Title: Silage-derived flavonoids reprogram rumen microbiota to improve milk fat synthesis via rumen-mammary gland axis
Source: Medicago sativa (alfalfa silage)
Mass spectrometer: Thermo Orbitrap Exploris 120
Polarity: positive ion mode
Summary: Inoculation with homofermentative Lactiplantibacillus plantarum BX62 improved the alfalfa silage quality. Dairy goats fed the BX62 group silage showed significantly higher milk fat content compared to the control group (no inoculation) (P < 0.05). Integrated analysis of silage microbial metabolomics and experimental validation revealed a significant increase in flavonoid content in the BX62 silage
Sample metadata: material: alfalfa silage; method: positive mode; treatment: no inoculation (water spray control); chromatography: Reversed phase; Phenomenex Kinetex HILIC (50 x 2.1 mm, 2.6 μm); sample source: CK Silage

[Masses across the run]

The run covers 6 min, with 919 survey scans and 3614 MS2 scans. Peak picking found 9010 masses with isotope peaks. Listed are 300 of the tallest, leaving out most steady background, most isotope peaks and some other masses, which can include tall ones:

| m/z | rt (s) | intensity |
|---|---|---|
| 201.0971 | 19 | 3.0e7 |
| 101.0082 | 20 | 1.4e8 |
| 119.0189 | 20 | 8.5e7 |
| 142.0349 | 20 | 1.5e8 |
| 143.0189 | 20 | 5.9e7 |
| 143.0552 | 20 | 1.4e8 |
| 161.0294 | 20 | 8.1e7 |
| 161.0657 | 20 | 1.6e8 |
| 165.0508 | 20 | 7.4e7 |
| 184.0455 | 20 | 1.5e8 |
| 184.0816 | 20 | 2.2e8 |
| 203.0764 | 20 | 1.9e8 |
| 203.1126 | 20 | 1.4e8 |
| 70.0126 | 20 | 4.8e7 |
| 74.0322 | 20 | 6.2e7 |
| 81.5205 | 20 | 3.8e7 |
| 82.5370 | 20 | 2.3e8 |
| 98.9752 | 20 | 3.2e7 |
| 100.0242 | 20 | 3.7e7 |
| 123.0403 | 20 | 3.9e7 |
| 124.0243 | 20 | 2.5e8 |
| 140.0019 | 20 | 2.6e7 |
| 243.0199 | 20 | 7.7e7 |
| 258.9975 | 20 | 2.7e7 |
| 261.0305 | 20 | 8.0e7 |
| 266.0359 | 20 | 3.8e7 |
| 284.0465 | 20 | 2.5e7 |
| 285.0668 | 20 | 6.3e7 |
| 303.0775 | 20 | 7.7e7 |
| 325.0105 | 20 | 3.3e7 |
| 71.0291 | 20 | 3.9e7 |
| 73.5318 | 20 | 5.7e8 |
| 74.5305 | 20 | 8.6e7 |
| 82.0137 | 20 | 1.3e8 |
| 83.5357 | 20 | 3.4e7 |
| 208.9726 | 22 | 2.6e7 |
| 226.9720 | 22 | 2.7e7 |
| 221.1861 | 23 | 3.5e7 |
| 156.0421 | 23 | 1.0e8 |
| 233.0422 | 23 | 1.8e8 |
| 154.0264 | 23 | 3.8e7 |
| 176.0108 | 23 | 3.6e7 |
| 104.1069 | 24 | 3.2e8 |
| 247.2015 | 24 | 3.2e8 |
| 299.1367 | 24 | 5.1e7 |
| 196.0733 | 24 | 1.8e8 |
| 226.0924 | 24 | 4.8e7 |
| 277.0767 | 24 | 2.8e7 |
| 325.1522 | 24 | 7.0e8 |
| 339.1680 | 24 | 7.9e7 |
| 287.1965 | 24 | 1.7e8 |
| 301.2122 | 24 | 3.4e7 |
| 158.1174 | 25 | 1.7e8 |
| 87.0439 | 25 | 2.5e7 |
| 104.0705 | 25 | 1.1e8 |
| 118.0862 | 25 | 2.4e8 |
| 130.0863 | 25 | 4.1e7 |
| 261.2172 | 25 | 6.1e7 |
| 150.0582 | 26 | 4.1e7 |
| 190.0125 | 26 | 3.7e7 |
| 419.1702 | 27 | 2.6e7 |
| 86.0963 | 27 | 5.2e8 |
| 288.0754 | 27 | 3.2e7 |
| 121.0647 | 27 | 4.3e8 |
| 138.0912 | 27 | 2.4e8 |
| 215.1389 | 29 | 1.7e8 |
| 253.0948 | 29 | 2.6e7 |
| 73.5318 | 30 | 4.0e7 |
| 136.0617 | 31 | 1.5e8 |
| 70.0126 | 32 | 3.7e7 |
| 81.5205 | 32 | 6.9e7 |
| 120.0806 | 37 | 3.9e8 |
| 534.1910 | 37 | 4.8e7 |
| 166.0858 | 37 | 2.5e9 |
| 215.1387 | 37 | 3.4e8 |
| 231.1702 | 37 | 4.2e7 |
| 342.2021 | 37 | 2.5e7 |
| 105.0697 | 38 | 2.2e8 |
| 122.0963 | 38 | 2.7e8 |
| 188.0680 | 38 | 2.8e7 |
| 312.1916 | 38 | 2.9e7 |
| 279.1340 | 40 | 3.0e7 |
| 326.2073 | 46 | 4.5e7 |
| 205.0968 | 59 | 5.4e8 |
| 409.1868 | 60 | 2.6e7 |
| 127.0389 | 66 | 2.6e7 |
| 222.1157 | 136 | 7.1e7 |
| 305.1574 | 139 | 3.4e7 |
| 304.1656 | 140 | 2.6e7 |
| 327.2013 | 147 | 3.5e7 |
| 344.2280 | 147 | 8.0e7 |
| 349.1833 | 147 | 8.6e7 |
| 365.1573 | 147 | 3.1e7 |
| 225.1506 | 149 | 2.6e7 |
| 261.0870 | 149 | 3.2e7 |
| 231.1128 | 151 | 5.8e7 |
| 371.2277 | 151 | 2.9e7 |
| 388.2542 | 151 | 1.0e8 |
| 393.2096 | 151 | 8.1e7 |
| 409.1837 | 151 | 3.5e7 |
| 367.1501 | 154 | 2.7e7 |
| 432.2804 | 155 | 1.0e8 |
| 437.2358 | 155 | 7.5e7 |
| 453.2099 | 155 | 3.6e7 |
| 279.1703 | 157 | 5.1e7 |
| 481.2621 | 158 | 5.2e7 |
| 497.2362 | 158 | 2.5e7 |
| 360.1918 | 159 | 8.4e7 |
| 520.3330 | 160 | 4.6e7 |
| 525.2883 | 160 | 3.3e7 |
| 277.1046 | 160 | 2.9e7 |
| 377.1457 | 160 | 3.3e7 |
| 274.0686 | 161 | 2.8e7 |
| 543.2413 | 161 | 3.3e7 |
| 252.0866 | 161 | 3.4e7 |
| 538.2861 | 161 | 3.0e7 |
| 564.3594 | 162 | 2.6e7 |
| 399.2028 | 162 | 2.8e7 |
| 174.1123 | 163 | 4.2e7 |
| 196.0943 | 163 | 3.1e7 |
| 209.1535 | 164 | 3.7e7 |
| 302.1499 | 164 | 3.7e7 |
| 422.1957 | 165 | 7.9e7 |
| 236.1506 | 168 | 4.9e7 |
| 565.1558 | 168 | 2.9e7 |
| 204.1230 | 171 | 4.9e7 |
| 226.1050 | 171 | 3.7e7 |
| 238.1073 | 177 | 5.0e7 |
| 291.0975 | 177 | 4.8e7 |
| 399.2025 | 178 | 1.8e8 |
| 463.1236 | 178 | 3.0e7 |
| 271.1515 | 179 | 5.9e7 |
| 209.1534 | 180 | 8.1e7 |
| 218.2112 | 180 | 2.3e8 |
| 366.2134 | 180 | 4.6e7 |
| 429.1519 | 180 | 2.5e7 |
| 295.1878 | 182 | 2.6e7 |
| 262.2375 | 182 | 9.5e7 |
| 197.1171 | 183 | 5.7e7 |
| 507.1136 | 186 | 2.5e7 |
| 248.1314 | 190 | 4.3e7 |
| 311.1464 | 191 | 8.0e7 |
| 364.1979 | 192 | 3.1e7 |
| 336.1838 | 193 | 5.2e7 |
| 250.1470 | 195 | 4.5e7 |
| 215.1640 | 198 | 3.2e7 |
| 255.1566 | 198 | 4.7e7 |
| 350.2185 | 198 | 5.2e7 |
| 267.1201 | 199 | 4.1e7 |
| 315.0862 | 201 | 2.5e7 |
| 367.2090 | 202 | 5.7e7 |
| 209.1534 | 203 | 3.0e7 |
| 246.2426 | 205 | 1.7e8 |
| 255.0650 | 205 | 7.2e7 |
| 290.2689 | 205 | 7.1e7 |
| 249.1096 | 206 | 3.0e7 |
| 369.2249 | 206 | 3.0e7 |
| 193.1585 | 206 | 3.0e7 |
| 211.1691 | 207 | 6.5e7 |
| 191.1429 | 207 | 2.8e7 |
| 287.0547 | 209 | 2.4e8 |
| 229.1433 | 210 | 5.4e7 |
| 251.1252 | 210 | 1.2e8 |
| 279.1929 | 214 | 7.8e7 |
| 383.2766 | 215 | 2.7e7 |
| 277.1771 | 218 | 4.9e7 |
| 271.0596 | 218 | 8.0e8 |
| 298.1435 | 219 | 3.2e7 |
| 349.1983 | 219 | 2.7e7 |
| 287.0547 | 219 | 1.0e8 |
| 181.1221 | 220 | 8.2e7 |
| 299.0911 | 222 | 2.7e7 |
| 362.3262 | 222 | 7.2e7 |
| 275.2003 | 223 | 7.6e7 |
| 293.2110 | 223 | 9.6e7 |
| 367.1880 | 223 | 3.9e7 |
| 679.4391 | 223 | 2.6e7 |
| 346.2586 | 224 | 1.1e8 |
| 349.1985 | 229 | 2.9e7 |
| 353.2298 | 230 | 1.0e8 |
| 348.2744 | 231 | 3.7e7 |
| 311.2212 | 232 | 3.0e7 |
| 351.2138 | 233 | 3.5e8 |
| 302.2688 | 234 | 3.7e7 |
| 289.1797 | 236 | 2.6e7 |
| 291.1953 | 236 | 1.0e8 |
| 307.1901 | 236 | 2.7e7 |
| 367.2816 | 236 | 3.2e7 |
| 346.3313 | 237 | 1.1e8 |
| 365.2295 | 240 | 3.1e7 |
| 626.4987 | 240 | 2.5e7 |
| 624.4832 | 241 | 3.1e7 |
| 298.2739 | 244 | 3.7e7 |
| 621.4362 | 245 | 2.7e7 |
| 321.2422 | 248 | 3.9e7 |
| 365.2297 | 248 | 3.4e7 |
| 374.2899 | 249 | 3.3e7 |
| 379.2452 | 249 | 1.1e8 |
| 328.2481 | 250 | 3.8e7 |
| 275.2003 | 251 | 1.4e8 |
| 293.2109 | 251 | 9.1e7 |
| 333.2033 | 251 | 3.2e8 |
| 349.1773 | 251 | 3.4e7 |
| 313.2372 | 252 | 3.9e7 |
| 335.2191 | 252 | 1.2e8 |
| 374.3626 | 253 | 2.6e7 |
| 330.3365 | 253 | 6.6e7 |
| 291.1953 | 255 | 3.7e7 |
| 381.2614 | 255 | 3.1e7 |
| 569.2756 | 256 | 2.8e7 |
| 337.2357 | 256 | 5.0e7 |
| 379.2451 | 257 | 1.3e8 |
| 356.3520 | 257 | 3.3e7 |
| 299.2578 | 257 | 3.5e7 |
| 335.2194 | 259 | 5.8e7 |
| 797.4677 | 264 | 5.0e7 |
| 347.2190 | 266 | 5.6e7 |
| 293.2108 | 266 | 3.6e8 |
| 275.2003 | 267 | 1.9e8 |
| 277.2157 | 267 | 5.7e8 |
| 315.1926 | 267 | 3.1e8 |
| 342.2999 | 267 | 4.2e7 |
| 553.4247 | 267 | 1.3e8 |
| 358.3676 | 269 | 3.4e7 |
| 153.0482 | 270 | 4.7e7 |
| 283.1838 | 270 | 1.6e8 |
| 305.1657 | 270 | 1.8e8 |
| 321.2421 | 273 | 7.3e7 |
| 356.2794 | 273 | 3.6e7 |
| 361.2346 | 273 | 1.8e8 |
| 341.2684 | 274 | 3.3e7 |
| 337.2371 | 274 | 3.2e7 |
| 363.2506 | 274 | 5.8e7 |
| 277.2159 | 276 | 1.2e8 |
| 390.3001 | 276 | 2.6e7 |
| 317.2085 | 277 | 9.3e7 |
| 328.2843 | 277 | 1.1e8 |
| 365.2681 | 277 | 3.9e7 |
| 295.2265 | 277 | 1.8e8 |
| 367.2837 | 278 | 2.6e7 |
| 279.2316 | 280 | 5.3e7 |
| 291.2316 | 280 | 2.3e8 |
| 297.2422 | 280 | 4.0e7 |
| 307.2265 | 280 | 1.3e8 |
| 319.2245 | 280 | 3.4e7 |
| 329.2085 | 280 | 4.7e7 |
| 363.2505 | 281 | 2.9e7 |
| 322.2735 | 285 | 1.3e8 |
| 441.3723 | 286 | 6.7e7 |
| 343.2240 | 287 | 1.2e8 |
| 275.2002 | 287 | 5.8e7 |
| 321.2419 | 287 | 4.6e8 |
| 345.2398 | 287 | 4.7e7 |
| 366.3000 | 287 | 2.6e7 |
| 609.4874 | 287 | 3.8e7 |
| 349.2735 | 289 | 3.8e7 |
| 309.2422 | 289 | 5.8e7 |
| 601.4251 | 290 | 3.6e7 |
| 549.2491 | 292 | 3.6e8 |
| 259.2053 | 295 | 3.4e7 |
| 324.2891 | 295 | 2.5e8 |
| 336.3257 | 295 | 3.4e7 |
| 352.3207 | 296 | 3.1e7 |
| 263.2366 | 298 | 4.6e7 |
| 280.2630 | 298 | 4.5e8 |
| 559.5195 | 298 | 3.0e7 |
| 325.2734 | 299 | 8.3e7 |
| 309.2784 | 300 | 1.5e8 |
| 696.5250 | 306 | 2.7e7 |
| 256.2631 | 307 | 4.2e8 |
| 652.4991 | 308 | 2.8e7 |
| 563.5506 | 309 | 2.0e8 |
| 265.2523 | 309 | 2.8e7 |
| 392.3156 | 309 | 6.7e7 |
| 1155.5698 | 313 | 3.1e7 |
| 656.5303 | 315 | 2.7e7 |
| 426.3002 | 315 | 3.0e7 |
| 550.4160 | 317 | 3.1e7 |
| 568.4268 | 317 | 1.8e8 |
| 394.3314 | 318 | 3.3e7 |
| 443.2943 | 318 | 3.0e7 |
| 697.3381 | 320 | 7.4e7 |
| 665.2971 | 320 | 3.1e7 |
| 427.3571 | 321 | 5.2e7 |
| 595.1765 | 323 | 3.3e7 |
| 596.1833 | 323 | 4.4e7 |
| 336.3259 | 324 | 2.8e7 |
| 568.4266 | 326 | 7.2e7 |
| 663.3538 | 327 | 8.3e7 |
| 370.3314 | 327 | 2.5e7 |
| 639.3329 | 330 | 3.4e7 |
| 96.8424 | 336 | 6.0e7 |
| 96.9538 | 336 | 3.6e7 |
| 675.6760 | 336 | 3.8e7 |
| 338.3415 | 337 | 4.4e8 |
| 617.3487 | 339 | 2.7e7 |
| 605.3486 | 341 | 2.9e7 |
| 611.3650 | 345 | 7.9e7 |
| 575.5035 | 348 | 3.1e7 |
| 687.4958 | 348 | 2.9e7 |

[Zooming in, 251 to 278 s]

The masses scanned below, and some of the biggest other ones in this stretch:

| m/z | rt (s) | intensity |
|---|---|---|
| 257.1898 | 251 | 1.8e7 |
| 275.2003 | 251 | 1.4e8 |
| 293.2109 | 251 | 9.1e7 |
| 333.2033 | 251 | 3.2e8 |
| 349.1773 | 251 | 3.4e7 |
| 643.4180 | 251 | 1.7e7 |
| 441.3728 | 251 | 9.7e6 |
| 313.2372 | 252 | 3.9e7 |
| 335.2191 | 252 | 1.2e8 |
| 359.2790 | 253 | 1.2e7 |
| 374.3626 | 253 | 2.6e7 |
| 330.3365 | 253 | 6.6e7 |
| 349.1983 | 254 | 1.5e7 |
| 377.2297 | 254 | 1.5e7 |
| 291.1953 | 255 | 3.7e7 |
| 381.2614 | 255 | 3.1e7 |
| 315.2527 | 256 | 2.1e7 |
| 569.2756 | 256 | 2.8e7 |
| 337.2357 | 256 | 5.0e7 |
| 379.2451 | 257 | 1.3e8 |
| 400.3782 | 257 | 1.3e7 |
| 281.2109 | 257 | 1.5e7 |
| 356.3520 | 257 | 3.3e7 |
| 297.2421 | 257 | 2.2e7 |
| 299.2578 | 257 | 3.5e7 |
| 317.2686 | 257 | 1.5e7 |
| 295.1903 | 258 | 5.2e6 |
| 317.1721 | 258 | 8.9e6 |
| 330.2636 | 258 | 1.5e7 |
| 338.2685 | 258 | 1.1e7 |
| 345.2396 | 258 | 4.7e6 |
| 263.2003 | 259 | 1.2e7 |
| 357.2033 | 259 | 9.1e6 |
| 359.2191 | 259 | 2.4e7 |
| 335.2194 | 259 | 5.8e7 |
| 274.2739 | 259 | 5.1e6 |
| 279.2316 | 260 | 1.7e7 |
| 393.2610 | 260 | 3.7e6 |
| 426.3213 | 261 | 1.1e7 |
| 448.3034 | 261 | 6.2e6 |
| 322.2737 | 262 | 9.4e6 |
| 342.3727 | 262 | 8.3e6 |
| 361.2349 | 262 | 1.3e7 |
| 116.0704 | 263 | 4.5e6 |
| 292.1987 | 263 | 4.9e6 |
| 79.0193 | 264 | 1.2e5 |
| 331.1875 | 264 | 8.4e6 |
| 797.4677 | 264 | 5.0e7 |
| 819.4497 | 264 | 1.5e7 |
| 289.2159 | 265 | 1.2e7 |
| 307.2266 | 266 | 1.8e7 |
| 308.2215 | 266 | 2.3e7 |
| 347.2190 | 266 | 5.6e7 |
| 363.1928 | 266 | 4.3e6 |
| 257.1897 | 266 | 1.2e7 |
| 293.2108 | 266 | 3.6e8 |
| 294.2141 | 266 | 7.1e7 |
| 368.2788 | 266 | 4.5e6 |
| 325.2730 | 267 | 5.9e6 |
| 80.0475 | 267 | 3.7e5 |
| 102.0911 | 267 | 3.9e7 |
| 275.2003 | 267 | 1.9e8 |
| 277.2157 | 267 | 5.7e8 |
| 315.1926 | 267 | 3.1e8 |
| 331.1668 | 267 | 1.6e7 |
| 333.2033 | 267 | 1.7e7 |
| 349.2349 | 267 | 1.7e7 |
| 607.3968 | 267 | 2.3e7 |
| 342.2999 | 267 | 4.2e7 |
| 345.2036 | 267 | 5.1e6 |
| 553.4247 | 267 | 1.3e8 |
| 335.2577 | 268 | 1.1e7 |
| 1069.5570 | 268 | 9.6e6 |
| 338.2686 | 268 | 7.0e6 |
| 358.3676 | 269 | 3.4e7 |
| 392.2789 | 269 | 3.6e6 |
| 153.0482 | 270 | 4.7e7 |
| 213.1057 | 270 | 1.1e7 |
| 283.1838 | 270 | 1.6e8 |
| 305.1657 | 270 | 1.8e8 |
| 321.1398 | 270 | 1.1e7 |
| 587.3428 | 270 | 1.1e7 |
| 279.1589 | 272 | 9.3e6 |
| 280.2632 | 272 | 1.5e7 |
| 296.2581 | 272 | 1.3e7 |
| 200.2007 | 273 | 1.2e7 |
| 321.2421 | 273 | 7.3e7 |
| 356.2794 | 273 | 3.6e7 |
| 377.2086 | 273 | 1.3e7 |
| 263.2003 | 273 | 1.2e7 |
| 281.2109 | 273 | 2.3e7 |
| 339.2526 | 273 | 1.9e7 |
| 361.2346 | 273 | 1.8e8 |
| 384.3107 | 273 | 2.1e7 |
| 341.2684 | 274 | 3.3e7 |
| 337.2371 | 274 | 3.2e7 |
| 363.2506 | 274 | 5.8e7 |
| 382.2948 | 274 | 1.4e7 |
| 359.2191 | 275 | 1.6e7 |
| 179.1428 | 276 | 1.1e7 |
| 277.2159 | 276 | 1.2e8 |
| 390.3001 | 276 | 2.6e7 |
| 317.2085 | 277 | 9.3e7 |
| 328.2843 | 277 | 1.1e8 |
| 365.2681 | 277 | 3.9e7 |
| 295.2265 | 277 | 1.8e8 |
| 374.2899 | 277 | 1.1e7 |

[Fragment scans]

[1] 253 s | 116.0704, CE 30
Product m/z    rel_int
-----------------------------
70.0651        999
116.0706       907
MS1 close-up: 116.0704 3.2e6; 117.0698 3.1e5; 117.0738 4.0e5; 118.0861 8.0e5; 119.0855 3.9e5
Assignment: C5H9NO2, seen as [M+H]+; assigned to Proline, O=C(O)C1CCCN1. Confidence 0.92. Class: Carboxylic acids and derivatives.
Possible structures for C5H9NO2 [M+H]+ (probability):
- Proline, O=C(O)C1CCCN1: 0.92
- something else: 0.08
Fragment ions:
- 116.0706 = C5H10NO2+ precursor
- 70.0651 = C4H8N+ pyrrolinium (proline/pyrrolidine immonium)

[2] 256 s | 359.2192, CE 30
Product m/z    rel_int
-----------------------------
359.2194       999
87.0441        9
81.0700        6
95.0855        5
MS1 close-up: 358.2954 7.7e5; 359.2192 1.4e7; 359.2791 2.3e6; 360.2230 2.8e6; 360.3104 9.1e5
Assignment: Tentative composition C20H32NaO4+. Confidence 0.65.
Fragment ions:
- 359.2194 = C20H32NaO4+ precursor
- 95.0855 = C7H11+
- 87.0441 = C4H7O2+
- 81.0700 = C6H9+

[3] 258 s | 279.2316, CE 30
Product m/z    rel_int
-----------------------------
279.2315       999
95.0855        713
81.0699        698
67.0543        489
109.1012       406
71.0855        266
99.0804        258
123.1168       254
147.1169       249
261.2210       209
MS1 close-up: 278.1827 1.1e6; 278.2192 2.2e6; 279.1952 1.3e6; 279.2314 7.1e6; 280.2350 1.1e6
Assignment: Composition C18H31O2+; not identified further. Confidence 1.00.
Fragment ions:
- 279.2315 = C18H31O2+ precursor
- 261.2210 = C18H29O+
- 147.1169 = C11H15+
- 123.1168 = C9H15+
- 109.1012 = C8H13+
- 99.0804 = C6H11O+
- 95.0855 = C7H11+
- 81.0699 = C6H9+
- 71.0855 = C5H11+
- 67.0543 = C5H7+

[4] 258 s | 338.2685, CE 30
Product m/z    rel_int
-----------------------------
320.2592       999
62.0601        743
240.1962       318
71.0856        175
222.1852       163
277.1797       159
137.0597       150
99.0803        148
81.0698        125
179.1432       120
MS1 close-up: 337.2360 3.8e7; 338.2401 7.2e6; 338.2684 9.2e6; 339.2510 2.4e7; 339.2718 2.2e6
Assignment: Likely the lipid NAE 18:3;O (C20H35NO3, [M+H]+). Confidence 0.79.
Fragment ions:
- 320.2592 = C20H34NO2+
- 240.1962 = C14H26NO2+
- 222.1852 = C14H24NO+
- 179.1432 = C12H19O+
- 137.0597 = C8H9O2+
- 99.0803 = C6H11O+
- 81.0698 = C6H9+
- 71.0856 = C5H11+
- 62.0601 = C2H8NO+

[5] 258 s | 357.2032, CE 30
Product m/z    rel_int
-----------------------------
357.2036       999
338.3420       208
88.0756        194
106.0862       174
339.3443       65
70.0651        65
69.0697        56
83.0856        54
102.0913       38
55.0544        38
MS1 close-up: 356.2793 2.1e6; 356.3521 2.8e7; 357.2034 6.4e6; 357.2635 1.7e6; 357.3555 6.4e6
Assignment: By mass alone: 106.0862 C4H12NO2+, 102.0913 C5H12NO+, 88.0756 C4H10NO+, 83.0856 C6H11+, 70.0651 C4H8N+, 69.0697 C5H9+, 55.0544 C4H7+. Often a marker: 70.0651 (proline immonium); isomers are possible. The spectrum may be mixed.

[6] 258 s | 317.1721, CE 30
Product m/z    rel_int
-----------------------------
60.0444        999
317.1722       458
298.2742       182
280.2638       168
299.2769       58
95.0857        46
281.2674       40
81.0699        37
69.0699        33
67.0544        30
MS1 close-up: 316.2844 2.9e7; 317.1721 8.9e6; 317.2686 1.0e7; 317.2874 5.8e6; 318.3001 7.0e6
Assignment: Composition C17H26NaO4+; not identified further. This ion alone may not settle the call. The spectrum may be mixed.

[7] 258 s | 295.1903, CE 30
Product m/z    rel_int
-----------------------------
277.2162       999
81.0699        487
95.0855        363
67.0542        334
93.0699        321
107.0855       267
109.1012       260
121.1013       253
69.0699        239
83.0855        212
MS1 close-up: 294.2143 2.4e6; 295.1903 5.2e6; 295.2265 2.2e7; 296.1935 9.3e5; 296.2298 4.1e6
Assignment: Composition C17H27O4+; not identified further. This ion alone may not settle the call. Confidence 0.98. The spectrum may be mixed.
Fragment ions:
- 121.1013 = C9H13+
- 109.1012 = C8H13+
- 107.0855 = C8H11+
- 95.0855 = C7H11+
- 93.0699 = C7H9+
- 83.0855 = C6H11+
- 81.0699 = C6H9+
- 69.0699 = C5H9+
- 67.0542 = C5H7+

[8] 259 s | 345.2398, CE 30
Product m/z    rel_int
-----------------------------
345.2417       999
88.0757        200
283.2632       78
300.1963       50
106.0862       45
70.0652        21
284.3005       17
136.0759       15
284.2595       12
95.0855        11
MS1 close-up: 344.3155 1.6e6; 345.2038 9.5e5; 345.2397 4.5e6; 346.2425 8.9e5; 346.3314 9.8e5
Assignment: By mass alone: 136.0759 C8H10NO+, 106.0862 C4H12NO2+, 95.0855 C7H11+, 88.0757 C4H10NO+, 70.0652 C4H8N+.

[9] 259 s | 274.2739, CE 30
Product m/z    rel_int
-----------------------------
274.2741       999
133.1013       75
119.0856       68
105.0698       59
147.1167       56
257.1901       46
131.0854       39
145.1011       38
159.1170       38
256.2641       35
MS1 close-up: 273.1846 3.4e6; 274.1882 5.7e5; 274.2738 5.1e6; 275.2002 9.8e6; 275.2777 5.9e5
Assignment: Composition C16H36NO2+; not identified further.

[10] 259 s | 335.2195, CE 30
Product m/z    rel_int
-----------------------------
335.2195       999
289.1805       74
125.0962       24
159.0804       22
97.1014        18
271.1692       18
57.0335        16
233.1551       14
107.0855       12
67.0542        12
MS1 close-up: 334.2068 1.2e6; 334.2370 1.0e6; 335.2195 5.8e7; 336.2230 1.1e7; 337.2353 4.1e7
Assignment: Tentative composition C18H32NaO4+. This ion alone may not settle the call. Confidence 0.69.
Fragment ions:
- 335.2195 = C18H32NaO4+ precursor
- 159.0804 = C11H11O+
- 125.0962 = C8H13O+
- 107.0855 = C8H11+
- 97.1014 = C7H13+
- 67.0542 = C5H7+
- 57.0335 = C3H5O+

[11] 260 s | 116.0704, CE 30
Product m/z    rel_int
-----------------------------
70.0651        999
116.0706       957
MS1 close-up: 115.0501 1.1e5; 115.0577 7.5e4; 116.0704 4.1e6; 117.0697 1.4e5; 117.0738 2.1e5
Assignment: C5H9NO2, seen as [M+H]+; assigned to Proline, O=C(O)C1CCCN1. Confidence 0.92.
Possible structures for C5H9NO2 [M+H]+ (probability):
- Proline, O=C(O)C1CCCN1: 0.92
- something else: 0.08
Fragment ions:
- 116.0706 = C5H10NO2+ precursor
- 70.0651 = C4H8N+ pyrrolinium (proline/pyrrolidine immonium)

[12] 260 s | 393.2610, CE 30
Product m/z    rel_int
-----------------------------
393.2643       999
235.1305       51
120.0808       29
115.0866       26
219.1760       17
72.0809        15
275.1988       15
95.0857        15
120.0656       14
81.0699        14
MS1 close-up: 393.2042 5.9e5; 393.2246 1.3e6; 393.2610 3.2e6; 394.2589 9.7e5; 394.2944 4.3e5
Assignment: By mass alone: 120.0808 C8H10N+, 120.0656 C4H10NO3+, 115.0866 C5H11N2O+, 95.0857 C7H11+, 81.0699 C6H9+, 72.0809 C4H10N+. Often a marker: 120.0808 (phenylalanine immonium); isomers are possible.

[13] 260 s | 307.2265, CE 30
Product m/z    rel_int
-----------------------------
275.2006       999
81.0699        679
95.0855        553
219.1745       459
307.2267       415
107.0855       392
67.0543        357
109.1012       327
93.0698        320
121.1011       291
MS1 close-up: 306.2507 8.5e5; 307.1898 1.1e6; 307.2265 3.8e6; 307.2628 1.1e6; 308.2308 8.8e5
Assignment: Composition C19H31O3+; not identified further. Confidence 1.00.
Possible structures for C19H30O3 [M+H]+ (probability):
- CCC=CCC1C(=O)C=CC1CCCCCCCC(=O)OC: 0.10
- something else: 0.90
Fragment ions:
- 307.2267 = C19H31O3+ precursor
- 275.2006 = C18H27O2+
- 219.1745 = C15H23O+
- 121.1011 = C9H13+
- 109.1012 = C8H13+
- 107.0855 = C8H11+
- 95.0855 = C7H11+
- 93.0698 = C7H9+
- 81.0699 = C6H9+
- 67.0543 = C5H7+

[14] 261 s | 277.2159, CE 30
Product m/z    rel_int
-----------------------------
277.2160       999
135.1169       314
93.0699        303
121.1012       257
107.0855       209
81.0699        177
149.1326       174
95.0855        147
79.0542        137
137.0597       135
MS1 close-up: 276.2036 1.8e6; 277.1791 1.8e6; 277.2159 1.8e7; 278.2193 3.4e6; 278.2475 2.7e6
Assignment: Composition C18H29O2+; not identified further. Confidence 1.00.
Fragment ions:
- 277.2160 = C18H29O2+ precursor
- 149.1326 = C11H17+
- 137.0597 = C8H9O2+
- 135.1169 = C10H15+
- 121.1012 = C9H13+
- 107.0855 = C8H11+
- 95.0855 = C7H11+
- 93.0699 = C7H9+
- 81.0699 = C6H9+
- 79.0542 = C6H7+

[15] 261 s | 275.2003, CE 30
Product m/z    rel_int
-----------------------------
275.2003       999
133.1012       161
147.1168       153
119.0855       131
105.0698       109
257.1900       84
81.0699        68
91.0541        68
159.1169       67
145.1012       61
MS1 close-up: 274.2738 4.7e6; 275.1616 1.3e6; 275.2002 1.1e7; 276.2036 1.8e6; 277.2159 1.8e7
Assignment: Composition C18H27O2+; not identified further. Confidence 1.00. Class: Fatty Acyls.
Fragment ions:
- 275.2003 = C18H27O2+ precursor
- 257.1900 = C18H25O+
- 159.1169 = C12H15+
- 147.1168 = C11H15+
- 145.1012 = C11H13+
- 133.1012 = C10H13+
- 119.0855 = C9H11+
- 105.0698 = C8H9+
- 91.0541 = C7H7+
- 81.0699 = C6H9+

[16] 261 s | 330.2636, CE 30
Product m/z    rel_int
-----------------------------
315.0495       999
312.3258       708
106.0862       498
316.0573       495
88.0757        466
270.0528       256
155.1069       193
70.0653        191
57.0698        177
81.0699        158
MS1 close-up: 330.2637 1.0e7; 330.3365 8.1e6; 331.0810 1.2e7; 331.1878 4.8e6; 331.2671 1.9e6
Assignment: Tentative composition C18H36NO4+.

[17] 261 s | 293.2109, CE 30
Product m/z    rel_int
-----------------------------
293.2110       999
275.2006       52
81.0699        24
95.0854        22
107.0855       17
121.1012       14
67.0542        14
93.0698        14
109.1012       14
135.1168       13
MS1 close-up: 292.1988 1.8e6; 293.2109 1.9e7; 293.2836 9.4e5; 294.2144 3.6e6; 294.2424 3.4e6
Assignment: Composition C18H29O3+; not identified further. Confidence 1.00.
Fragment ions:
- 293.2110 = C18H29O3+ precursor
- 275.2006 = C18H27O2+
- 135.1168 = C10H15+
- 121.1012 = C9H13+
- 109.1012 = C8H13+
- 107.0855 = C8H11+
- 95.0854 = C7H11+
- 93.0698 = C7H9+
- 81.0699 = C6H9+
- 67.0542 = C5H7+

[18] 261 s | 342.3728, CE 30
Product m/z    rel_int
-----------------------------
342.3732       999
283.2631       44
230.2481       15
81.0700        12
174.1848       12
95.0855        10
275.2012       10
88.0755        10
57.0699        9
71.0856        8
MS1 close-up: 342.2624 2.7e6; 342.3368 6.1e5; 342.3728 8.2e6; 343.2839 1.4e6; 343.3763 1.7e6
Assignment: Tentative composition C22H48NO+. This spectrum alone may not be enough to confirm it.

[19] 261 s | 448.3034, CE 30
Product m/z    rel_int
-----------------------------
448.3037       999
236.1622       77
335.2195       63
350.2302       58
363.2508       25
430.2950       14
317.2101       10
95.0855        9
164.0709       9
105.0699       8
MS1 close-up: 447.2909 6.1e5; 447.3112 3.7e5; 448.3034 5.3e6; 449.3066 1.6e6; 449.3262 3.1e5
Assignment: By mass alone: 105.0699 C8H9+, 95.0855 C7H11+. Candidate ion formulas, none certain: C24H43NNaO5+ 0.42.

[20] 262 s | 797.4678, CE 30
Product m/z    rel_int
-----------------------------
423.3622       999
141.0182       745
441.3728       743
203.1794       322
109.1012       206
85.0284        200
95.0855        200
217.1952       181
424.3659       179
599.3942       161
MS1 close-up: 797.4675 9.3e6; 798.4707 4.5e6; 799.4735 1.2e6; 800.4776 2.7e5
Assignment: [M+H]+ of C42H68O14; a weak lead is Soyasaponin III, CC1(C)CC(O)C2(C)CCC3(C)C(=CCC4C5(C)CCC(OC6OC(C(=O)O)C(O)C(O)C6OC6OC(CO)C(O)C(O)C6O)C(C)(CO)C5CCC43C)C2C1 or something close to it. Confidence 0.52.
Possible structures for C42H68O14 [M+H]+ (probability):
- Soyasaponin III, CC1(C)CC(O)C2(C)CCC3(C)C(=CCC4C5(C)CCC(OC6OC(C(=O)O)C(O)C(O)C6OC6OC(CO)C(O)C(O)C6O)C(C)(CO)C5CCC43C)C2C1: 0.29
- something else: 0.71
Fragment ions:
- 599.3942 = C36H55O7+
- 441.3728 = C30H49O2+
- 423.3622 = C30H47O+
- 217.1952 = C16H25+
- 203.1794 = C15H23+
- 141.0182 = C6H5O4+
- 109.1012 = C8H13+
- 95.0855 = C7H11+
- 85.0284 = C4H5O2+

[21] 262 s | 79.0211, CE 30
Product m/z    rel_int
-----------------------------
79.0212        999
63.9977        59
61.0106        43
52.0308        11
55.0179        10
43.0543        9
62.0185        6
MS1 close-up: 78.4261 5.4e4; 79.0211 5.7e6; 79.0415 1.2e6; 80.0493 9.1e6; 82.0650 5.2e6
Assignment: [M+H]+ of C2H6OS, probably Dimethyl sulfoxide, C[S+](C)[O-]. Confidence 0.84.
Possible structures for C2H6OS [M+H]+ (probability):
- Dimethyl sulfoxide, C[S+](C)[O-]: 0.84
- 2-Mercaptoethanol, OCCS: 0.09
- something else: 0.07
Fragment ions:
- 79.0212 = C2H7OS+ precursor
- 61.0106 = C2H5S+

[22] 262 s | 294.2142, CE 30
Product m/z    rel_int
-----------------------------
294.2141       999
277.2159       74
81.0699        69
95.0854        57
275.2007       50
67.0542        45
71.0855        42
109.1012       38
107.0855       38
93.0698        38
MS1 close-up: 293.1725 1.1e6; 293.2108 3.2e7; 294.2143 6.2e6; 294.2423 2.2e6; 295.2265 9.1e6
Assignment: Composition C18H29O3+; not identified further. What was isolated is the M+1 isotope of that ion. Confidence 0.98.

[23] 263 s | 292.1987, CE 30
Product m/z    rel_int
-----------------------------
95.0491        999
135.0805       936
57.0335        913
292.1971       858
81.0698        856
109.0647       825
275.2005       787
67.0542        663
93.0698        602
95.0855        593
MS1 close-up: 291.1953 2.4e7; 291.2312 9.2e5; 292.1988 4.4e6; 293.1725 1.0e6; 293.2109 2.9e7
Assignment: By mass alone: 109.0647 C7H9O+, 95.0855 C7H11+, 95.0491 C6H7O+, 93.0698 C7H9+, 81.0698 C6H9+, 67.0542 C5H7+, 57.0335 C3H5O+.

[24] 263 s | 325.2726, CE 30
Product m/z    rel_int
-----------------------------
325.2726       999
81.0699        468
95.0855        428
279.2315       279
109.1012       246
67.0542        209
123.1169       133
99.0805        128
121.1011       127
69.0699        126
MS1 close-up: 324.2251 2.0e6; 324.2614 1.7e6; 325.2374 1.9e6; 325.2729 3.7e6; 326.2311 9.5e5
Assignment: Precursor loses C2H6O to 279.2315. By mass alone: 123.1169 C9H15+, 121.1011 C9H13+, 109.1012 C8H13+, 99.0805 C6H11O+, 95.0855 C7H11+, 81.0699 C6H9+, 69.0699 C5H9+, 67.0542 C5H7+.

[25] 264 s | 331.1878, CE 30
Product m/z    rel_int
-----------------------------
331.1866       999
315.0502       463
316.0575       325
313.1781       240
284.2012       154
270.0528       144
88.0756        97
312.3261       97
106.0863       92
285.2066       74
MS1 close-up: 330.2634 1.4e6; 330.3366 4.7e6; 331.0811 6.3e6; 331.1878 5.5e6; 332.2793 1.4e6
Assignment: Composition C18H28NaO4+; not identified further. This scan alone may not settle the call. The spectrum may be mixed.

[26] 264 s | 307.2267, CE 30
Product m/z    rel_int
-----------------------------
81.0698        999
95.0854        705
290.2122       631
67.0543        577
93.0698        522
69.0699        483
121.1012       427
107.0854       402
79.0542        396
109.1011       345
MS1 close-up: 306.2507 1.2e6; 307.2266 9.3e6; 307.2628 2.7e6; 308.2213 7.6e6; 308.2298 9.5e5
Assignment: Composition C19H31O3+; not identified further. Confidence 1.00.
Fragment ions:
- 121.1012 = C9H13+
- 109.1011 = C8H13+
- 107.0854 = C8H11+
- 95.0854 = C7H11+
- 93.0698 = C7H9+
- 81.0698 = C6H9+
- 79.0542 = C6H7+
- 69.0699 = C5H9+
- 67.0543 = C5H7+

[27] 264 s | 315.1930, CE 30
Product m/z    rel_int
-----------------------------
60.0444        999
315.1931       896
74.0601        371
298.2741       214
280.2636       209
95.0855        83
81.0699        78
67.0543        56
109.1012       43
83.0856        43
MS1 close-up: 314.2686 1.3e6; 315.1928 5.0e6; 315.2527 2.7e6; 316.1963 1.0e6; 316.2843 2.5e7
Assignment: Elutes with scan 17, and the two masses fit one molecule, C18H28O3, as [M+H]+ there and [M+Na]+ here. The ion is then C18H28NaO3+.

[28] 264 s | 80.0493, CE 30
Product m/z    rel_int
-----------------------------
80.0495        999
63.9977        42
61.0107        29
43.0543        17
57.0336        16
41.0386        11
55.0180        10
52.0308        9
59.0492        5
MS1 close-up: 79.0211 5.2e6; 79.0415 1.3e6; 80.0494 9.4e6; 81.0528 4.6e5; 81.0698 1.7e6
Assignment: Tentative composition C5H6N+.

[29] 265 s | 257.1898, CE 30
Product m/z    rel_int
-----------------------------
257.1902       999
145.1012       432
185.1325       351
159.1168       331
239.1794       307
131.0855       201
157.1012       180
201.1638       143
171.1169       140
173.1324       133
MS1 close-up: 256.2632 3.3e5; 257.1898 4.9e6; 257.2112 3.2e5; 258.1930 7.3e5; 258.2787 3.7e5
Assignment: Composition C18H25O+; not identified further. Confidence 1.00.
Fragment ions:
- 257.1902 = C18H25O+ precursor
- 239.1794 = C18H23+
- 201.1638 = C15H21+
- 185.1325 = C14H17+
- 173.1324 = C13H17+
- 171.1169 = C13H15+
- 159.1168 = C12H15+
- 157.1012 = C12H13+
- 145.1012 = C11H13+
- 131.0855 = C10H11+

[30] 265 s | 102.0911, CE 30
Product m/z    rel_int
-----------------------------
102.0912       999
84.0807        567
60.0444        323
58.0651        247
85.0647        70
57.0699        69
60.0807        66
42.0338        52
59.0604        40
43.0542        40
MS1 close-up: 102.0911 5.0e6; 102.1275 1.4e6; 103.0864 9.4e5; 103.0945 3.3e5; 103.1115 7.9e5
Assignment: Composition C5H12NO+; not identified further. Confidence 1.00.
Fragment ions:
- 102.0912 = C5H12NO+ precursor
- 85.0647 = C5H9O+
- 84.0807 = C5H10N+
- 60.0807 = C3H10N+
- 60.0444 = C2H6NO+
- 58.0651 = C3H8N+
- 57.0699 = C4H9+
- 43.0542 = C3H7+
- 42.0338 = C2H4N+

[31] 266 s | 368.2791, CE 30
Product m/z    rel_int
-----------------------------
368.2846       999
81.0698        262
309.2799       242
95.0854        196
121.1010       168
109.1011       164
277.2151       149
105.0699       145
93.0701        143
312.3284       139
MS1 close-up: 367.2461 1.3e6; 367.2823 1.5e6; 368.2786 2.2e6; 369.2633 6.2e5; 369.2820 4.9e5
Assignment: Precursor loses C3H9NO2 to 277.2151. By mass alone: 121.1010 C9H13+, 109.1011 C8H13+, 105.0699 C8H9+, 95.0854 C7H11+, 93.0701 C7H9+, 81.0698 C6H9+.

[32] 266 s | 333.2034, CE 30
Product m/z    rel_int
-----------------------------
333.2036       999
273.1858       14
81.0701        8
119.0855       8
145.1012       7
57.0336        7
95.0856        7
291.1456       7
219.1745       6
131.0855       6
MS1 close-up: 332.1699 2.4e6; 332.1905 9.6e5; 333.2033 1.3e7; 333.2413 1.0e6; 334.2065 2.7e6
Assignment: Tentative composition C18H30NaO4+. Confidence 0.50.
Fragment ions:
- 333.2036 = C18H30NaO4+ precursor
- 273.1858 = C18H25O2+
- 219.1745 = C15H23O+
- 145.1012 = C11H13+
- 131.0855 = C10H11+
- 119.0855 = C9H11+
- 95.0856 = C7H11+
- 81.0701 = C6H9+
- 57.0336 = C3H5O+

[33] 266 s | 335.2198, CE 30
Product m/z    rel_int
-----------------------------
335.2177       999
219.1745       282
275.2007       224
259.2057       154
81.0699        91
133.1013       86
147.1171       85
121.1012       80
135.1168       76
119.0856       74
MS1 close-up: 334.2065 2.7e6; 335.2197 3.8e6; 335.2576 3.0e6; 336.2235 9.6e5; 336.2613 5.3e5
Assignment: Tentative composition C18H32NaO4+. This ion alone may not settle the call. Confidence 0.61.
Fragment ions:
- 335.2177 = C18H32NaO4+ precursor
- 275.2007 = C18H27O2+
- 259.2057 = C18H27O+
- 219.1745 = C15H23O+
- 147.1171 = C11H15+
- 135.1168 = C10H15+
- 133.1013 = C10H13+
- 121.1012 = C9H13+
- 119.0856 = C9H11+
- 81.0699 = C6H9+

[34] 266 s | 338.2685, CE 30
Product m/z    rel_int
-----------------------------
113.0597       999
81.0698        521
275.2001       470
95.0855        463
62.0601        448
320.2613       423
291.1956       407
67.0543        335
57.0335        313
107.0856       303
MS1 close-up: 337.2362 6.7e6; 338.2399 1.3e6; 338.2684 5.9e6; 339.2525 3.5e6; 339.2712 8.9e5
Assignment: Composition C20H36NO3+; not identified further. Confidence 1.00.
Fragment ions:
- 275.2001 = C18H27O2+
- 113.0597 = C6H9O2+
- 107.0856 = C8H11+
- 95.0855 = C7H11+
- 81.0698 = C6H9+
- 67.0543 = C5H7+
- 57.0335 = C3H5O+

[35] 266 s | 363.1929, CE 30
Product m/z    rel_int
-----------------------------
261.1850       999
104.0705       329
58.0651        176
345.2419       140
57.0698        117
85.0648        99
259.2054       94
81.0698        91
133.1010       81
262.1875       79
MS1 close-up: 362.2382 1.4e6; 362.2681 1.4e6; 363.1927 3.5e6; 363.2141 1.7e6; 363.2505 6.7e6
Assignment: A weak lead: FA 18:3;O2 methyl ester, C19H32O4, [M+K]+. This ion alone may not settle the call. Confidence 0.56. The spectrum may be mixed.
Fragment ions:
- 261.1850 = C17H25O2+
- 259.2054 = C18H27O+
- 133.1010 = C10H13+
- 85.0648 = C5H9O+
- 81.0698 = C6H9+
- 57.0698 = C4H9+

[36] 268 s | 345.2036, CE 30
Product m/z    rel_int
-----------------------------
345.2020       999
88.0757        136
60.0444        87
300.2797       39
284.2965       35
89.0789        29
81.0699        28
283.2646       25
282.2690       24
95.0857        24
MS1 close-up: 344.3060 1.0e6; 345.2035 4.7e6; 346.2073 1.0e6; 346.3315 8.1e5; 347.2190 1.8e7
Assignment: Tentative composition C19H30NaO4+. This ion alone may not settle the call.

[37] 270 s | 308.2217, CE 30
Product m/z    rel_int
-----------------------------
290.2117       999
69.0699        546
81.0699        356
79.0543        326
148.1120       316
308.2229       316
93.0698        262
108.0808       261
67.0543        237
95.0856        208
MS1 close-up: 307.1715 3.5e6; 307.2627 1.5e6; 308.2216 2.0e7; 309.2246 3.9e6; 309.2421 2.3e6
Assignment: Composition C18H30NO3+; not identified further. Confidence 1.00.
Fragment ions:
- 308.2229 = C18H30NO3+ precursor
- 290.2117 = C18H28NO2+
- 148.1120 = C10H14N+
- 108.0808 = C7H10N+
- 95.0856 = C7H11+
- 93.0698 = C7H9+
- 81.0699 = C6H9+
- 79.0543 = C6H7+
- 69.0699 = C5H9+
- 67.0543 = C5H7+

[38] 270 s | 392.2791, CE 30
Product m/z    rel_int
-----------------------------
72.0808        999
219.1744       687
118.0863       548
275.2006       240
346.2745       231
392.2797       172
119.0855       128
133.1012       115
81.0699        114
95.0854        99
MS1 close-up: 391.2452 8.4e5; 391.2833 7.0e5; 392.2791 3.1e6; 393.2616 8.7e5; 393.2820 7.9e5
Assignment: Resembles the [M+H]+ spectrum of FA 18:3 amide of norvaline (m/z 378.3003); the precursor differs by +O -H2. (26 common, 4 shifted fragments) Likely C23H37NO4, observed as [M+H]+. The scaffold is a hypothesis.
Fragment ions:
- 392.2797 = C23H38NO4+ precursor
- 346.2745 = C22H36NO2+
- 275.2006 = C18H27O2+
- 133.1012 = C10H13+
- 119.0855 = C9H11+
- 118.0863 = C5H12NO2+
- 95.0854 = C7H11+
- 81.0699 = C6H9+
- 72.0808 = C4H10N+

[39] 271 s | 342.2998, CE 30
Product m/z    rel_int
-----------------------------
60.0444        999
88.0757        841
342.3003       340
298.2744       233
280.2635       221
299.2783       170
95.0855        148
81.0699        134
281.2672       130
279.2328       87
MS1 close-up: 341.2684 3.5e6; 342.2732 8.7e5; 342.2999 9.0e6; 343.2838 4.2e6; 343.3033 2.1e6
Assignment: Tentative composition C20H40NO3+. Confidence 0.81.
Fragment ions:
- 342.3003 = C20H40NO3+ precursor
- 298.2744 = C18H36NO2+
- 280.2635 = C18H34NO+
- 279.2328 = C18H31O2+
- 95.0855 = C7H11+
- 88.0757 = C4H10NO+
- 81.0699 = C6H9+
- 60.0444 = C2H6NO+

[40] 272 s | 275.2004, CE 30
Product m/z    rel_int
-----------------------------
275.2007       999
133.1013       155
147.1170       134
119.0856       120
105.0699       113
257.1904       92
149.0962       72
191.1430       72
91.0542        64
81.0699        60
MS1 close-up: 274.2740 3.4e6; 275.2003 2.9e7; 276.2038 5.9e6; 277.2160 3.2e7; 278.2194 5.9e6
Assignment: Appears at about the same time as scan 17, and together they fit one molecule, C18H28O3, as [M+H]+ there and [M+H-H2O]+ here. That would make the ion C18H27O2+.
Fragment ions:
- 275.2007 = C18H27O2+ precursor
- 257.1904 = C18H25O+
- 191.1430 = C13H19O+
- 149.0962 = C10H13O+
- 147.1170 = C11H15+
- 133.1013 = C10H13+
- 119.0856 = C9H11+
- 105.0699 = C8H9+
- 91.0542 = C7H7+
- 81.0699 = C6H9+

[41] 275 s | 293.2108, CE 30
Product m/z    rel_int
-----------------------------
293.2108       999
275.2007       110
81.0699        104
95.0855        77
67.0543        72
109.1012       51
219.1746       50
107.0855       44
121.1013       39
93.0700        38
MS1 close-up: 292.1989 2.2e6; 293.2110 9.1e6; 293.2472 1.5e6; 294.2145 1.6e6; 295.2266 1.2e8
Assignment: Composition C18H29O3+; not identified further. Confidence 1.00.
Fragment ions:
- 293.2108 = C18H29O3+ precursor
- 275.2007 = C18H27O2+
- 219.1746 = C15H23O+
- 121.1013 = C9H13+
- 109.1012 = C8H13+
- 107.0855 = C8H11+
- 95.0855 = C7H11+
- 93.0700 = C7H9+
- 81.0699 = C6H9+
- 67.0543 = C5H7+

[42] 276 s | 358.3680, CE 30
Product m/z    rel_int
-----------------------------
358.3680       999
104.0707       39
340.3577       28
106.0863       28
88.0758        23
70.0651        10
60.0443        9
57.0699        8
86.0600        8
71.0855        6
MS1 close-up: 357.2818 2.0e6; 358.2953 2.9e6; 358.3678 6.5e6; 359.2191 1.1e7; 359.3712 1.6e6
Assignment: Composition C22H48NO2+; not identified further. Confidence 1.00.
Fragment ions:
- 358.3680 = C22H48NO2+ precursor
- 340.3577 = C22H46NO+
- 71.0855 = C5H11+
- 57.0699 = C4H9+

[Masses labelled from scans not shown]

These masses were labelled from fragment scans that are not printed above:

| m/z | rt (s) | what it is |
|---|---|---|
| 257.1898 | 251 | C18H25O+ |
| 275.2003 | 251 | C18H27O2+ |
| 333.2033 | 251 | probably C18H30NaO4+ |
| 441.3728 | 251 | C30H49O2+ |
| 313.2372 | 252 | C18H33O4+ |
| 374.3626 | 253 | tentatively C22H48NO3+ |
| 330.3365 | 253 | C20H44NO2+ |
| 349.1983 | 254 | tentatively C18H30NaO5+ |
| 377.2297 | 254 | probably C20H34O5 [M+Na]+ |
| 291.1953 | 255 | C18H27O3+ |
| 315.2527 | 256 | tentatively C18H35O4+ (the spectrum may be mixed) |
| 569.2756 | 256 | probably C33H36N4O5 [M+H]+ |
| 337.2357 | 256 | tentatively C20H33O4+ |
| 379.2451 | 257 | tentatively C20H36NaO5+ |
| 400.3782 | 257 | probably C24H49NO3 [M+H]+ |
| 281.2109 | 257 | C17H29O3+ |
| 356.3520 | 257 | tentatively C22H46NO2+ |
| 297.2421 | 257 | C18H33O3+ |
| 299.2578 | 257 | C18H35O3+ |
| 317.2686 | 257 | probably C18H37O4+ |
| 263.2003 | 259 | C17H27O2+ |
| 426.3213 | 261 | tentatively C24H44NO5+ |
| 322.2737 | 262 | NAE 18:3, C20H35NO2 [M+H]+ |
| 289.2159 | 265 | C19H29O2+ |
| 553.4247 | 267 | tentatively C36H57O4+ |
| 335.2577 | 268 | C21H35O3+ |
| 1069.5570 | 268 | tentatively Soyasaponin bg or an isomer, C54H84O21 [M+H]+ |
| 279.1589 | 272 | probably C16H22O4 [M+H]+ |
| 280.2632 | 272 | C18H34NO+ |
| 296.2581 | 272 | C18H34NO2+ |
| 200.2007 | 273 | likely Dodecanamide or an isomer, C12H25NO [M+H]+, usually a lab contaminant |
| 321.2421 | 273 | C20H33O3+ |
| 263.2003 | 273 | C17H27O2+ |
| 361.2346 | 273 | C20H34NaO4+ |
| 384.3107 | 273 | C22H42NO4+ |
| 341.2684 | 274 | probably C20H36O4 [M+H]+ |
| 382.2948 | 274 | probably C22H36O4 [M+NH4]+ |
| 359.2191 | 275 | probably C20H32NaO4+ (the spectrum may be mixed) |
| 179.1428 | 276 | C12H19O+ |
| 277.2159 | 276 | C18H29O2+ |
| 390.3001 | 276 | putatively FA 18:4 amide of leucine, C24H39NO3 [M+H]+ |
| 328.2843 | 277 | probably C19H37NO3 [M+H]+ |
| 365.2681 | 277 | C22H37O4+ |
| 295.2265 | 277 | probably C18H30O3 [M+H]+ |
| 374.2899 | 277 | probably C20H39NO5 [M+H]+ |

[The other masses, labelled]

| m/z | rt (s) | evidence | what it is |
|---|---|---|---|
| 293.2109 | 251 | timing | probably [M+H-H2O]+ of the molecule that gives 333.2033 (C18H30O4) |
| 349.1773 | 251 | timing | probably [M+K]+ of the molecule that gives 333.2033 (C18H30O4) |
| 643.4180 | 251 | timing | probably [2M+Na]+ of the molecule that gives 333.2033 (C18H30O4) |
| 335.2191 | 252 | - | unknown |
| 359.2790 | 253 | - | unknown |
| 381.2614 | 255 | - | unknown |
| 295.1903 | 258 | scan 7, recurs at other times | probably C17H27O4+ (the spectrum may be mixed) (perhaps background, or a peak's tail) |
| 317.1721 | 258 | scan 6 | probably C17H26NaO4+ (the spectrum may be mixed) |
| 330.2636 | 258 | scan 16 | tentatively C18H36NO4+ |
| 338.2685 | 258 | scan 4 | likely NAE 18:3;O, C20H35NO3 [M+H]+ |
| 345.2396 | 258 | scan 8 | unknown |
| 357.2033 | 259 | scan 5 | unknown |
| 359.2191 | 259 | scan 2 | tentatively C20H32NaO4+ |
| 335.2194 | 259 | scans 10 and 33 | tentatively C18H32NaO4+ |
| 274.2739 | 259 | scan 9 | probably C16H36NO2+ |
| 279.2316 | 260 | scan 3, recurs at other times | C18H31O2+ (perhaps background, or a peak's tail) |
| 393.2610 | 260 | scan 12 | unknown |
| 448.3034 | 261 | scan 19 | unknown |
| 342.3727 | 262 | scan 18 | tentatively C22H48NO+ |
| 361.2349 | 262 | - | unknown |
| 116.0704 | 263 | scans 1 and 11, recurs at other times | Proline, C5H9NO2 [M+H]+ (perhaps background, or a peak's tail) |
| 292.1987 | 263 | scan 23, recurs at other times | unknown (perhaps background, or a peak's tail) |
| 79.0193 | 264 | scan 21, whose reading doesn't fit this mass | unknown |
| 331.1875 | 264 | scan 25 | probably C18H28NaO4+ (the spectrum may be mixed) |
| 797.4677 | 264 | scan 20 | tentatively Soyasaponin III or an isomer, C42H68O14 [M+H]+ |
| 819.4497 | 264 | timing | probably [M+Na]+ of the molecule that gives 797.4677 (tentatively Soyasaponin III or an isomer) |
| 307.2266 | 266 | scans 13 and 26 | C19H31O3+ |
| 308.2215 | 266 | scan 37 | C18H30NO3+ |
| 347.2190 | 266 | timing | probably [M+Na]+ of the molecule that gives 363.1928 (tentatively FA 18:3;O2 methyl ester) |
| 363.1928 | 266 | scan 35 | tentatively FA 18:3;O2 methyl ester, C19H32O4 [M+K]+ (the spectrum may be mixed) |
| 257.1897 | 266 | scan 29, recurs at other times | C18H25O+ (perhaps background, or a peak's tail) |
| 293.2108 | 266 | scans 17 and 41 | C18H29O3+, which with 315.1926, 331.1668, 275.2003 and 607.3968 fits [M+H]+ of C18H28O3 |
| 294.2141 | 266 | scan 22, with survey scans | probably an isotope peak of 293.2108 |
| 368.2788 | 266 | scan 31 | unknown |
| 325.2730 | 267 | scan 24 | unknown |
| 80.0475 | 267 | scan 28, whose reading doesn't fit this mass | unknown |
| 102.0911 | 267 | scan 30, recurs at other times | C5H12NO+ (perhaps background, or a peak's tail) |
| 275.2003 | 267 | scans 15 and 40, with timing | probably [M+H-H2O]+ of the molecule that gives 293.2108 (C18H28O3) |
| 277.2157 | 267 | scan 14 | C18H29O2+ |
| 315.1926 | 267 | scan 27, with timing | probably [M+Na]+ of the molecule that gives 293.2108 (C18H28O3) |
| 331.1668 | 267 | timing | probably [M+K]+ of the molecule that gives 293.2108 (C18H28O3) |
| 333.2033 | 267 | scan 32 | tentatively C18H30NaO4+ |
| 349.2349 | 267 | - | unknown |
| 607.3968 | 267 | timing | probably [2M+Na]+ of the molecule that gives 293.2108 (C18H28O3) |
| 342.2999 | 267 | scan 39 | tentatively C20H40NO3+ |
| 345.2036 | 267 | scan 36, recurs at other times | tentatively C19H30NaO4+ (perhaps background, or a peak's tail) |
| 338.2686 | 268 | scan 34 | C20H36NO3+ |
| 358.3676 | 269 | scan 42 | C22H48NO2+ |
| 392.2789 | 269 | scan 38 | probably C23H37NO4 [M+H]+ |
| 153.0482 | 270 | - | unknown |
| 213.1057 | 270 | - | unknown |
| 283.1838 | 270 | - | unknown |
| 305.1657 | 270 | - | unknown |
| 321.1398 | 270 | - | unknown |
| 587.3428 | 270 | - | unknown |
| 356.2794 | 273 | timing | probably [M+NH4]+ of the molecule that gives 361.2346 (C20H34O4) |
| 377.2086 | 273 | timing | probably [M+K]+ of the molecule that gives 361.2346 (C20H34O4) |
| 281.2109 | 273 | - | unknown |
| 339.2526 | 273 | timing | probably [M+H]+ of the molecule that gives 361.2346 (C20H34O4) |
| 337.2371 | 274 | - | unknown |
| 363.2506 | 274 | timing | probably [M+Na]+ of the molecule that gives 341.2684 (C20H36O4) |
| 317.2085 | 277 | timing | probably [M+Na]+ of the molecule that gives 295.2265 (C18H30O3) |

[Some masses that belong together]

- At 251 s, 4 masses probably come from one molecule, C18H30O4: 333.2033 [M+Na]+, 349.1773 [M+K]+, 293.2109 [M+H-H2O]+ and 643.4180 [2M+Na]+.
- At 264 s, 2 masses probably come from one molecule, tentatively Soyasaponin III or an isomer (C42H68O14): 797.4677 [M+H]+ and 819.4497 [M+Na]+.
- At 266 s, 2 masses probably come from one molecule, tentatively FA 18:3;O2 methyl ester (C19H32O4): 363.1928 [M+K]+ and 347.2190 [M+Na]+.
- At 266 s, 5 masses probably come from one molecule, C18H28O3: 293.2108 [M+H]+, 315.1926 [M+Na]+, 331.1668 [M+K]+, 275.2003 [M+H-H2O]+ and 607.3968 [2M+Na]+.
- At 273 s, 4 masses probably come from one molecule, C20H34O4: 361.2346 [M+Na]+, 339.2526 [M+H]+, 356.2794 [M+NH4]+ and 377.2086 [M+K]+.
- At 274 s, 2 masses probably come from one molecule, C20H36O4: 341.2684 [M+H]+ and 363.2506 [M+Na]+.
- At 277 s, 2 masses probably come from one molecule, C18H30O3: 295.2265 [M+H]+ and 317.2085 [M+Na]+.